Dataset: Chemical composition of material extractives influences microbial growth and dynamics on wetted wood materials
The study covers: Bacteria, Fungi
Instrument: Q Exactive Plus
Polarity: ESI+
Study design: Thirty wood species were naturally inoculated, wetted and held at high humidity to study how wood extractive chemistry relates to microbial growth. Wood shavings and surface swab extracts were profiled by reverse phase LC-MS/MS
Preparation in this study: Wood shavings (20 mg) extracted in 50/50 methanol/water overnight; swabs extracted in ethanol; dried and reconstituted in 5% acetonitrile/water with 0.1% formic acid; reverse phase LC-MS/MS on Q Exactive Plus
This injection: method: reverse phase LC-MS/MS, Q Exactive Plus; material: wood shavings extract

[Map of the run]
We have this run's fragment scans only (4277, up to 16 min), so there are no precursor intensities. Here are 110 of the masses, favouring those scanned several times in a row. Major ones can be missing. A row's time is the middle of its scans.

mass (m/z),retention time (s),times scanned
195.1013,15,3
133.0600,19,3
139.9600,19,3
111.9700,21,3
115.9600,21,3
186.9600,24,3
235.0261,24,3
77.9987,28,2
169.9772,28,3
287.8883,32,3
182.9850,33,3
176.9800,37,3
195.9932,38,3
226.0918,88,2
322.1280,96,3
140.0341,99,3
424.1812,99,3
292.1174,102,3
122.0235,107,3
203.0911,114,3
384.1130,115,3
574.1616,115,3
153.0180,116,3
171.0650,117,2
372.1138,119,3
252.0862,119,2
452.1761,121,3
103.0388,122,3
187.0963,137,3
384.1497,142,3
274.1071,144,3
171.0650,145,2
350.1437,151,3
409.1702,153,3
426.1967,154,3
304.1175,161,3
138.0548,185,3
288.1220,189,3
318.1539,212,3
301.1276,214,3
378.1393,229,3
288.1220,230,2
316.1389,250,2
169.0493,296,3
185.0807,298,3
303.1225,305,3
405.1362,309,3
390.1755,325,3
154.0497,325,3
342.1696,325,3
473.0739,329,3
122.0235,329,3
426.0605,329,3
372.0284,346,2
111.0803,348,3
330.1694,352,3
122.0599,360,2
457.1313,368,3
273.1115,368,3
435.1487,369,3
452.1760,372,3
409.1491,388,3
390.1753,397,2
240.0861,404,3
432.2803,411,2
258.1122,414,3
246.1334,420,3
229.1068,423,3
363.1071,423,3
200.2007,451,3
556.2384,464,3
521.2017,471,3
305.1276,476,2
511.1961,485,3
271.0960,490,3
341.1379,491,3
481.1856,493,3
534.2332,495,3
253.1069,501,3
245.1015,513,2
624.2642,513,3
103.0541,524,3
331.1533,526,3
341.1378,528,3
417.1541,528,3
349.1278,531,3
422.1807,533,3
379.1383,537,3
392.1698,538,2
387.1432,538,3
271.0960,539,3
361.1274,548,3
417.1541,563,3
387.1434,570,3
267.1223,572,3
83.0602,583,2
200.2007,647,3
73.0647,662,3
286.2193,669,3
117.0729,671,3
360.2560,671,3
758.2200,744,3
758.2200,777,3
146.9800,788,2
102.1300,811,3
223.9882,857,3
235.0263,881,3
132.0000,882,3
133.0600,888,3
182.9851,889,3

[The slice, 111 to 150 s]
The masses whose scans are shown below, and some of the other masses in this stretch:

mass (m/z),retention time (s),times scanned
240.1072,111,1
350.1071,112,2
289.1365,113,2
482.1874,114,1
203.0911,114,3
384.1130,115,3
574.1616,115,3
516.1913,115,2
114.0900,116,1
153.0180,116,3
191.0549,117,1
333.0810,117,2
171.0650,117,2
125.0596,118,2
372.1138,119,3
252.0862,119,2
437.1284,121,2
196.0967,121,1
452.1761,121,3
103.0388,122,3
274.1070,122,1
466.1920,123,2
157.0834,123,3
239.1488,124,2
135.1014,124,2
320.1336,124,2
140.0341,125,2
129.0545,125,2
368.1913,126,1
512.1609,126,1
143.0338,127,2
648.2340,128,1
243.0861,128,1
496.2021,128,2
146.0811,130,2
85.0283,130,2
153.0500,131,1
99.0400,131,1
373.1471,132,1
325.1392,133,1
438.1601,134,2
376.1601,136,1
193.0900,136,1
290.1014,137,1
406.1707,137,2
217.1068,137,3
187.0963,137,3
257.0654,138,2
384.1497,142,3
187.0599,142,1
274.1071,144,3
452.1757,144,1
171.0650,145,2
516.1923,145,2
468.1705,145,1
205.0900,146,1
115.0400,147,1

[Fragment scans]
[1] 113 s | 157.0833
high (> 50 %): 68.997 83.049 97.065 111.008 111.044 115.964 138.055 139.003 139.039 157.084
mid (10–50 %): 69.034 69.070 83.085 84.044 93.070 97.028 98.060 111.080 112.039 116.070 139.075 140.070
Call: By mass alone: 116.070 C5H10NO2+, 112.039 C5H6NO2+, 111.044 C6H7O2+, 98.060 C5H8NO+, 97.028 C5H5O2+, 84.044 C4H6NO+, 83.049 C5H7O+. Commonly read as 84.044 (glutamate or glutamine fragment), though other structures fit.

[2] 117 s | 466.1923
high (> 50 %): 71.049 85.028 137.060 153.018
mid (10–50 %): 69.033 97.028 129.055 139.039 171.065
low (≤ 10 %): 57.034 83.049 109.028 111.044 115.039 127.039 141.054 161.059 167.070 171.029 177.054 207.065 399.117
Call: Best ion formula, uncertain: C19H32NO12+. Confidence 0.63.
Fragment ions:
- 57.034: C3H5O+
- 69.033: C4H5O+
- 71.049: C4H7O+
- 83.049: C5H7O+
- 85.028: C4H5O2+
- 97.028: C5H5O2+
- 109.028: C6H5O2+
- 111.044: C6H7O2+
- 115.039: C5H7O3+
- 127.039: C6H7O3+
- 129.055: C6H9O3+
- 137.060: C8H9O2+
- 139.039: C7H7O3+
- 141.054: C7H9O3+
- 153.018: C7H5O4+
- 161.059: C10H9O2+
- 167.070: C9H11O3+
- 171.029: C7H7O5+
- 171.065: C8H11O4+
- 177.054: C10H9O3+
- 207.065: C11H11O4+

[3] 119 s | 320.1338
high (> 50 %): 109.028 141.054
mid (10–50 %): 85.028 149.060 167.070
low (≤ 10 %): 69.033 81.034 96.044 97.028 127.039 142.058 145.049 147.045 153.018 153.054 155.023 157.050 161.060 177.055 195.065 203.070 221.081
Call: Ion formula C13H22NO8+; adduct and structure open. Confidence 1.00. Class: Organooxygen compounds.
Fragment ions:
- 85.028: C4H5O2+
- 97.028: C5H5O2+
- 109.028: C6H5O2+
- 127.039: C6H7O3+ (loss of C7H15NO5)
- 141.054: C7H9O3+ (loss of C6H13NO5)
- 149.060: C9H9O2+
- 153.018: C7H5O4+
- 161.060: C10H9O2+
- 167.070: C9H11O3+ (loss of C4H11NO5)
- 177.055: C10H9O3+
- 203.070: C12H11O3+

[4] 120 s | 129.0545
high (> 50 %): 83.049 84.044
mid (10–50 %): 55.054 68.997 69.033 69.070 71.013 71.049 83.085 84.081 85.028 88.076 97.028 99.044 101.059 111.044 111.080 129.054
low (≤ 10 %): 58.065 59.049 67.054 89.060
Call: Losses from the precursor: H2O to 111.044, CH2O2 to 83.049, C2H4O2 to 69.033, C2H2O3 to 55.054. By mass alone: 111.044 C6H7O2+, 101.059 C5H9O2+, 99.044 C5H7O2+, 97.028 C5H5O2+, 89.060 C4H9O2+, 85.028 C4H5O2+, 84.044 C4H6NO+, 83.049 C5H7O+, 71.049 C4H7O+, 71.013 C3H3O2+, 69.070 C5H9+, 69.033 C4H5O+, 67.054 C5H7+, 59.049 C3H7O+, 55.054 C4H7+. Commonly read as 84.044 (glutamate or glutamine fragment), though other structures fit.

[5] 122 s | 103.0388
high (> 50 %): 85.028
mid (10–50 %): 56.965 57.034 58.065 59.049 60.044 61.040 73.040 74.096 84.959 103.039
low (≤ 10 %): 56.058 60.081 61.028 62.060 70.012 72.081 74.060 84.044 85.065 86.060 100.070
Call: Ion C4H7O3+, likely [M+H]+ of C4H6O3; structure open.

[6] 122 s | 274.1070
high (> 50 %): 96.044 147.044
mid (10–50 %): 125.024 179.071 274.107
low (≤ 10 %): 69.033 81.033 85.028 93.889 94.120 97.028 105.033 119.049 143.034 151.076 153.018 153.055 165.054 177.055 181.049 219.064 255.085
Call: Best ion formula, uncertain: C15H16NO4+. Confidence 0.81.
Fragment ions:
- 81.033: C5H5O+ (loss of C10H11NO3)
- 96.044: C5H6NO+ (loss of C10H10O3)
- 97.028: C5H5O2+ (loss of C10H11NO2)
- 105.033: C7H5O+ (loss of C8H11NO3)
- 125.024: C6H5O3+ (loss of C9H11NO)
- 143.034: C6H7O4+ (loss of C9H9N)
- 147.044: C9H7O2+ (loss of C6H9NO2)
- 151.076: C9H11O2+ (loss of C6H5NO2)
- 153.018: C7H5O4+ (loss of C8H11N)
- 153.055: C8H9O3+ (loss of C7H7NO)
- 165.054: C9H9O3+ (loss of C6H7NO)
- 177.055: C10H9O3+ (loss of C5H7NO)
- 179.071: C10H11O3+ (loss of C5H5NO)
- 181.049: C9H9O4+ (loss of C6H7N)
- 274.107: C15H16NO4+ precursor

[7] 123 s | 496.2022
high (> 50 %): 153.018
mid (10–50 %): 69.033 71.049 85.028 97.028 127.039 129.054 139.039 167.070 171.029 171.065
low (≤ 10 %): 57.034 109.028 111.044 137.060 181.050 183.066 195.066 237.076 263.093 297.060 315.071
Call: Ion C20H34NO13+, likely [M+NH4]+ of C20H30O13; structure open. Confidence 0.99. Class: Organooxygen compounds.
Fragment ions:
- 69.033: C4H5O+
- 71.049: C4H7O+
- 85.028: C4H5O2+
- 97.028: C5H5O2+
- 109.028: C6H5O2+
- 111.044: C6H7O2+
- 127.039: C6H7O3+
- 129.054: C6H9O3+
- 137.060: C8H9O2+
- 139.039: C7H7O3+
- 153.018: C7H5O4+
- 167.070: C9H11O3+
- 171.029: C7H7O5+
- 171.065: C8H11O4+
- 237.076: C12H13O5+
Chance of each structure for C20H30O13 [M+NH4]+:
- COc1cc(O)cc(OC)c1OC1OC(COC2OC(C)C(O)C(O)C2O)C(O)C(O)C1O, p=8%
- COc1cc(OC2OC(COC3OC(C)C(O)C(O)C3O)C(O)C(O)C2O)cc(OC)c1O (in silico), p=4%
- COc1cc(OC2OC(COC3OC(C)C(O)C(O)C3O)C(O)C(O)C2O)cc(O)c1OC, p=4%
- none of these, p=84%

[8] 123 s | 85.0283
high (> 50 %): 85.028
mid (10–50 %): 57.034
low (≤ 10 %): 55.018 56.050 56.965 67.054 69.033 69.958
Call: Best ion formula, uncertain: C4H5O2+. May be an in-source fragment. Confidence 0.82.
Fragment ions:
- 55.018: C3H3O+ (loss of CH2O)
- 57.034: C3H5O+ (loss of CO)
- 85.028: C4H5O2+ precursor

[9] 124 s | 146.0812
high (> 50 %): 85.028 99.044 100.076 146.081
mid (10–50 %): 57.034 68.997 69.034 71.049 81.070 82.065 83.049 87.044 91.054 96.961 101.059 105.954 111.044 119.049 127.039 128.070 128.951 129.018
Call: Ion C6H12NO3+, likely [M+H]+ of C6H11NO3; structure open. This scan alone may not settle the call. Confidence 0.89.
Fragment ions:
- 57.034: C3H5O+ (loss of C3H7NO2)
- 68.997: C3HO2+
- 69.034: C4H5O+ (loss of C2H7NO2)
- 71.049: C4H7O+ (loss of C2H5NO2)
- 82.065: C5H8N+ (loss of CH2O2 + H2O)
- 83.049: C5H7O+ (loss of CH5NO2)
- 85.028: C4H5O2+ (loss of C2H7NO)
- 87.044: C4H7O2+ (loss of C2H5NO)
- 99.044: C5H7O2+ (loss of CH5NO)
- 100.076: C5H10NO+ (loss of CH2O2)
- 101.059: C5H9O2+ (loss of CH3NO)
- 111.044: C6H7O2+ (loss of H2O + NH3)
- 128.070: C6H10NO2+ (loss of H2O)
- 146.081: C6H12NO3+ precursor

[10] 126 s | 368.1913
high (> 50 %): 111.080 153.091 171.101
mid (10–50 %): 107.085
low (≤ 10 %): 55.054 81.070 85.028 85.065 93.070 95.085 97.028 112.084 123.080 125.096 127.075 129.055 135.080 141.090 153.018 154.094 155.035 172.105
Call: Ion C15H30NO9+, likely [M+NH4]+ of C15H26O9; structure open. Confidence 0.99.
Fragment ions:
- 93.070: C7H9+
- 107.085: C8H11+
- 111.080: C7H11O+
- 125.096: C8H13O+
- 127.075: C7H11O2+
- 141.090: C8H13O2+
- 153.091: C9H13O2+
- 171.101: C9H15O3+ (loss of C6H15NO6)

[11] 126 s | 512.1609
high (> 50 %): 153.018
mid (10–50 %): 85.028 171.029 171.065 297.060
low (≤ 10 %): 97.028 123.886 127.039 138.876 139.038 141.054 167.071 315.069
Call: Tentatively 6-O-Galloylsucrose, O=C(OCC1OC(OC2(CO)OC(CO)C(O)C2O)C(O)C(O)C1O)c1cc(O)c(O)c(O)c1 or a related isomer (C19H26O15, [M+NH4]+). Confidence 0.52.
Fragment ions:
- 85.028: C4H5O2+
- 97.028: C5H5O2+
- 127.039: C6H7O3+
- 139.038: C7H7O3+
- 153.018: C7H5O4+
- 167.071: C9H11O3+
- 171.029: C7H7O5+
- 171.065: C8H11O4+
Chance of each structure for C19H26O15 [M+NH4]+:
- 6-O-Galloylsucrose, O=C(OCC1OC(OC2(CO)OC(CO)C(O)C2O)C(O)C(O)C1O)c1cc(O)c(O)c(O)c1, p=25%
- 6a(2)-O-Galloylsucrose, O=C(OCC1OC(CO)(OC2OC(CO)C(O)C(O)C2O)C(O)C1O)c1cc(O)c(O)c(O)c1, p=8%
- none of these, p=67%

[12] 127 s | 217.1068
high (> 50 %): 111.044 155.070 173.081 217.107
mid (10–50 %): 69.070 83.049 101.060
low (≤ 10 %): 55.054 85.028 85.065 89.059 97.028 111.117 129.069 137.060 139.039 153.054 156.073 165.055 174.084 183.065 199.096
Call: Ion formula C10H17O5+; adduct and structure open. Confidence 0.93.
Fragment ions:
- 55.054: C4H7+ (loss of C6H10O5)
- 69.070: C5H9+ (loss of C5H8O5)
- 83.049: C5H7O+ (loss of C5H10O4)
- 85.028: C4H5O2+ (loss of C6H12O3)
- 85.065: C5H9O+ (loss of C5H8O4)
- 89.059: C4H9O2+ (loss of C6H8O3)
- 97.028: C5H5O2+ (loss of C5H12O3)
- 101.060: C5H9O2+ (loss of C5H8O3)
- 111.044: C6H7O2+ (loss of C4H10O3)
- 111.117: C8H15+ (loss of C2H2O5)
- 137.060: C8H9O2+
- 139.039: C7H7O3+
- 155.070: C8H11O3+ (loss of C2H6O2)
- 165.055: C9H9O3+
- 173.081: C8H13O4+ (loss of C2H4O)
- 183.065: C9H11O4+
- 199.096: C10H15O4+ (loss of H2O)
- 217.107: C10H17O5+ precursor

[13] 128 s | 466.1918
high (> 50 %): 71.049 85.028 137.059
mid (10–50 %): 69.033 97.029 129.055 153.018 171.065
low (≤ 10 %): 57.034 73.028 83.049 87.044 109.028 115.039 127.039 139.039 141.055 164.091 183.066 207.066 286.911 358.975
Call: Ion C19H32NO12+, likely [M+NH4]+ of C19H28O12; structure open. Confidence 0.97. Class: Organooxygen compounds.
Fragment ions:
- 57.034: C3H5O+
- 69.033: C4H5O+
- 71.049: C4H7O+
- 73.028: C3H5O2+
- 85.028: C4H5O2+
- 97.029: C5H5O2+
- 109.028: C6H5O2+
- 127.039: C6H7O3+
- 129.055: C6H9O3+
- 137.059: C8H9O2+
- 139.039: C7H7O3+
- 141.055: C7H9O3+
- 153.018: C7H5O4+
- 164.091: C6H14NO4+
- 171.065: C8H11O4+
- 183.066: C9H11O4+
- 207.066: C11H11O4+
Chance of each structure for C19H28O12 [M+NH4]+:
- COc1cc(O)ccc1OC1OC(COC2OC(C)C(O)C(O)C2O)C(O)C(O)C1O, p=7%
- COc1cc(OC2OC(COC3OC(C)C(O)C(O)C3O)C(O)C(O)C2O)ccc1O, p=4%
- none of these, p=89%

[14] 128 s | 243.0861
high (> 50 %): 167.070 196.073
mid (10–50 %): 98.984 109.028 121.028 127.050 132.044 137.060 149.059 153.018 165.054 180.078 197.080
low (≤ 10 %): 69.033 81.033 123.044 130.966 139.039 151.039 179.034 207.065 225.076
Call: Ion C11H15O6+, likely [M+H]+ of C11H14O6; structure open. Confidence 0.92.
Fragment ions:
- 69.033: C4H5O+ (loss of C7H10O5)
- 81.033: C5H5O+ (loss of C6H10O5)
- 109.028: C6H5O2+ (loss of C5H10O4)
- 121.028: C7H5O2+ (loss of C4H10O4)
- 123.044: C7H7O2+ (loss of C4H8O4)
- 137.060: C8H9O2+ (loss of C3H6O4)
- 139.039: C7H7O3+ (loss of C4H8O3)
- 149.059: C9H9O2+ (loss of C2H6O4)
- 151.039: C8H7O3+ (loss of C3H8O3)
- 153.018: C7H5O4+ (loss of C4H10O2)
- 165.054: C9H9O3+ (loss of C2H6O3)
- 167.070: C9H11O3+ (loss of C2H4O3)
- 179.034: C9H7O4+
- 180.078: C10H12O3+•
- 196.073: C10H12O4+•
- 197.080: C10H13O4+ (loss of CH2O2)
- 207.065: C11H11O4+ (loss of 2 H2O)
- 225.076: C11H13O5+ (loss of H2O)

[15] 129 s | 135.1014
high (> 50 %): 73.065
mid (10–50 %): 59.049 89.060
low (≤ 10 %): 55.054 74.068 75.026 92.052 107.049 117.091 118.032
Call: Ion formula C6H15O3+; adduct and structure open. Confidence 1.00. Class: Organooxygen compounds.
Fragment ions:
- 59.049: C3H7O+ (loss of C3H8O2)
- 73.065: C4H9O+ (loss of C2H6O2)
- 89.060: C4H9O2+ (loss of C2H6O)

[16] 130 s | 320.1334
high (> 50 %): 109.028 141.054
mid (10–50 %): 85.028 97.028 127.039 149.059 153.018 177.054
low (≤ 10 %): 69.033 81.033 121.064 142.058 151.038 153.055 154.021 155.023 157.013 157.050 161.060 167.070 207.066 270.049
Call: Ion C13H22NO8+, likely [M+NH4]+ of C13H18O8; structure open. Confidence 0.96. Class: Organooxygen compounds.
Fragment ions:
- 69.033: C4H5O+
- 81.033: C5H5O+
- 85.028: C4H5O2+
- 97.028: C5H5O2+
- 109.028: C6H5O2+
- 127.039: C6H7O3+ (loss of C7H15NO5)
- 141.054: C7H9O3+ (loss of C6H13NO5)
- 149.059: C9H9O2+
- 153.018: C7H5O4+
- 167.070: C9H11O3+ (loss of C4H11NO5)
- 177.054: C10H9O3+
Chance of each structure for C13H18O8 [M+NH4]+:
- Methoxybenzenediol + O-Hex, COc1cc(O)ccc1OC1OC(CO)C(O)C(O)C1O, p=26%
- COc1cc(O)cc(OC2OC(CO)C(O)C(O)C2O)c1, p=13%
- Tachioside, COc1cc(OC2OC(CO)C(O)C(O)C2O)ccc1O, p=12%
- COc1ccc(O)c(OC2OC(CO)C(O)C(O)C2O)c1, p=7%
- COc1c(O)cccc1OC1OC(CO)C(O)C(O)C1O, p=6%
- none of these, p=36%

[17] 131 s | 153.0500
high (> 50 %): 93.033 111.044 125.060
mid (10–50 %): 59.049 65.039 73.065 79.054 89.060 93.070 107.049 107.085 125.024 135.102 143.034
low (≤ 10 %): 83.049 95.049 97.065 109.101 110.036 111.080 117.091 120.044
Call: By mass alone: 93.070 C7H9+, 79.054 C6H7+, 65.039 C5H5+.

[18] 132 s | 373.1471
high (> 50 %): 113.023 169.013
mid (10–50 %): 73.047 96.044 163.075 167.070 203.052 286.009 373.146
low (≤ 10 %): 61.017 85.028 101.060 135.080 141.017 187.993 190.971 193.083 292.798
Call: Best ion formula, uncertain: C15H26NaO9+. This ion alone may not settle the call. Confidence 0.62.
Fragment ions:
- 85.028: C4H5O2+
- 101.060: C5H9O2+
- 113.023: C5H5O3+
- 135.080: C9H11O+
- 141.017: C6H5O4+
- 163.075: C10H11O2+
- 167.070: C9H11O3+
- 169.013: C7H5O5+
- 193.083: C9H14NaO3+ (loss of C6H12O6)
- 203.052: C6H12NaO6+ (loss of C9H14O3)
- 373.146: C15H26NaO9+ precursor

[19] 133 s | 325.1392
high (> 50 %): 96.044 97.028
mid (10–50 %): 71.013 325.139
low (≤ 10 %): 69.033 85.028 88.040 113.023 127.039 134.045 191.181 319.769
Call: Best ion formula, uncertain: C15H21N2O6+. Confidence 0.78.
Fragment ions:
- 69.033: C4H5O+
- 71.013: C3H3O2+
- 85.028: C4H5O2+
- 88.040: C3H6NO2+
- 96.044: C5H6NO+
- 97.028: C5H5O2+
- 113.023: C5H5O3+
- 127.039: C6H7O3+ (loss of C9H14N2O3)
- 134.045: C4H8NO4+ (loss of C11H13NO2)
- 325.139: C15H21N2O6+ precursor
Chance of each structure for C15H21N2O6 [M]+:
- CC(=O)OCC1OC([n+]2cccc(C(=O)N(C)C)c2)C(O)C1O, p=11%
- none of these, p=89%

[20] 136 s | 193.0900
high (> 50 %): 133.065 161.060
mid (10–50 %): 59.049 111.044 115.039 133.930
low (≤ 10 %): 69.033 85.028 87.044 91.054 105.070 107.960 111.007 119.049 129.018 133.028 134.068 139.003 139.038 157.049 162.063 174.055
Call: By mass alone: 87.044 C4H7O2+, 59.049 C3H7O+.

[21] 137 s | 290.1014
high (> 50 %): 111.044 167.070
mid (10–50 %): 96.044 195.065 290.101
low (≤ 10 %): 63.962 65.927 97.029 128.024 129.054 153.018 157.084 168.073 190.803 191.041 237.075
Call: Formula candidates: C15H16NO5+ 0.60. If right, neutral C15H15NO5, [M+H]+. Under C15H16NO5+: assigned product ions: 237.075 C12H13O5+, 195.065 C10H11O4+, 167.070 C9H11O3+, 153.018 C7H5O4+, 129.054 C6H9O3+, 111.044 C6H7O2+, 97.029 C5H5O2+, 96.044 C5H6NO+.

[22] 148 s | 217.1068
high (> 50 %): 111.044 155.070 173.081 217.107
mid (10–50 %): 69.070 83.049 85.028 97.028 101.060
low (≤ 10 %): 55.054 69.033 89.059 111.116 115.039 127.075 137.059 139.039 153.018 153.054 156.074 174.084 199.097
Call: Ion formula C10H17O5+; adduct and structure open. Confidence 0.99.
Fragment ions:
- 55.054: C4H7+ (loss of C6H10O5)
- 69.033: C4H5O+ (loss of C6H12O4)
- 69.070: C5H9+ (loss of C5H8O5)
- 83.049: C5H7O+ (loss of C5H10O4)
- 85.028: C4H5O2+ (loss of C6H12O3)
- 89.059: C4H9O2+ (loss of C6H8O3)
- 97.028: C5H5O2+ (loss of C5H12O3)
- 101.060: C5H9O2+ (loss of C5H8O3)
- 111.044: C6H7O2+ (loss of C4H10O3)
- 111.116: C8H15+ (loss of C2H2O5)
- 115.039: C5H7O3+ (loss of C5H10O2)
- 127.075: C7H11O2+ (loss of C3H6O3)
- 137.059: C8H9O2+
- 153.054: C8H9O3+
- 155.070: C8H11O3+ (loss of C2H6O2)
- 173.081: C8H13O4+ (loss of C2H4O)
- 199.097: C10H15O4+ (loss of H2O)
- 217.107: C10H17O5+ precursor

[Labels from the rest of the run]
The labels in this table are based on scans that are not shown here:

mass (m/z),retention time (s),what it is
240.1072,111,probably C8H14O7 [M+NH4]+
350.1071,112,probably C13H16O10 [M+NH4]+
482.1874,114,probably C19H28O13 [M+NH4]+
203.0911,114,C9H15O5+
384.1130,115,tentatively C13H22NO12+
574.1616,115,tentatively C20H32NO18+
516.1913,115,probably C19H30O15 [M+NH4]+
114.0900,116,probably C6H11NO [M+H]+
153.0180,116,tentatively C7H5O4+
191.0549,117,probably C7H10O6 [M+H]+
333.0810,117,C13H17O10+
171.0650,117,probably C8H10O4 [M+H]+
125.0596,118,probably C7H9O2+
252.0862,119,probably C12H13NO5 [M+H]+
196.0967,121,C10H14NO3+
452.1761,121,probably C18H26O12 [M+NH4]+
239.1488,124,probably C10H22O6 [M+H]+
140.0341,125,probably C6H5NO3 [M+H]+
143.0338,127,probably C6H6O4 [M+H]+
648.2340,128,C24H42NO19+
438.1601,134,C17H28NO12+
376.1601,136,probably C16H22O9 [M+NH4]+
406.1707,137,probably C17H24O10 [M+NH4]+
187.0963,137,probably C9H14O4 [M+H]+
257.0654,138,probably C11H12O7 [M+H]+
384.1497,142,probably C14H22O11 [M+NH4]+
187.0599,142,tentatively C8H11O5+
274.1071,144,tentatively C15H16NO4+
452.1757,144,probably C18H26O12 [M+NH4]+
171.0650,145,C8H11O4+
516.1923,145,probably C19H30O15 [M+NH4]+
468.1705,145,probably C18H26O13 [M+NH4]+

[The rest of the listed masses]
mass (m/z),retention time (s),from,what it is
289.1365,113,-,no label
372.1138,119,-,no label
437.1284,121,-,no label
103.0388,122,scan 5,probably C4H6O3 [M+H]+
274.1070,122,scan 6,tentatively C15H16NO4+
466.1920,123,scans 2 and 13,probably C19H28O12 [M+NH4]+
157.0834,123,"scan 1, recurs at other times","no label (perhaps background, or a peak's tail)"
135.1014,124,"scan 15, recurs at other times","C6H15O3+ (perhaps background, or a peak's tail)"
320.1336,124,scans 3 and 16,probably C13H18O8 [M+NH4]+
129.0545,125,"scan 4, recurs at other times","no label (perhaps background, or a peak's tail)"
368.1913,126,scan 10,probably C15H26O9 [M+NH4]+
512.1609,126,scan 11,"tentatively 6-O-Galloylsucrose or an isomer, C19H26O15 [M+NH4]+"
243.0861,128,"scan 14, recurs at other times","probably C11H14O6 [M+H]+ (perhaps background, or a peak's tail)"
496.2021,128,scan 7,probably C20H30O13 [M+NH4]+
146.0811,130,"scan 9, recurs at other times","probably C6H11NO3 [M+H]+ (perhaps background, or a peak's tail)"
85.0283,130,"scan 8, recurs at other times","tentatively C4H5O2+ (perhaps background, or a peak's tail)"
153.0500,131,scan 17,no label
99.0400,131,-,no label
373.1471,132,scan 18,tentatively C15H26NaO9+
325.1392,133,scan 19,tentatively C15H21N2O6+
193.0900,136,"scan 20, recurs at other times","no label (perhaps background, or a peak's tail)"
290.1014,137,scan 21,no label
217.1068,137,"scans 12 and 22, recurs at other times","C10H17O5+ (perhaps background, or a peak's tail)"
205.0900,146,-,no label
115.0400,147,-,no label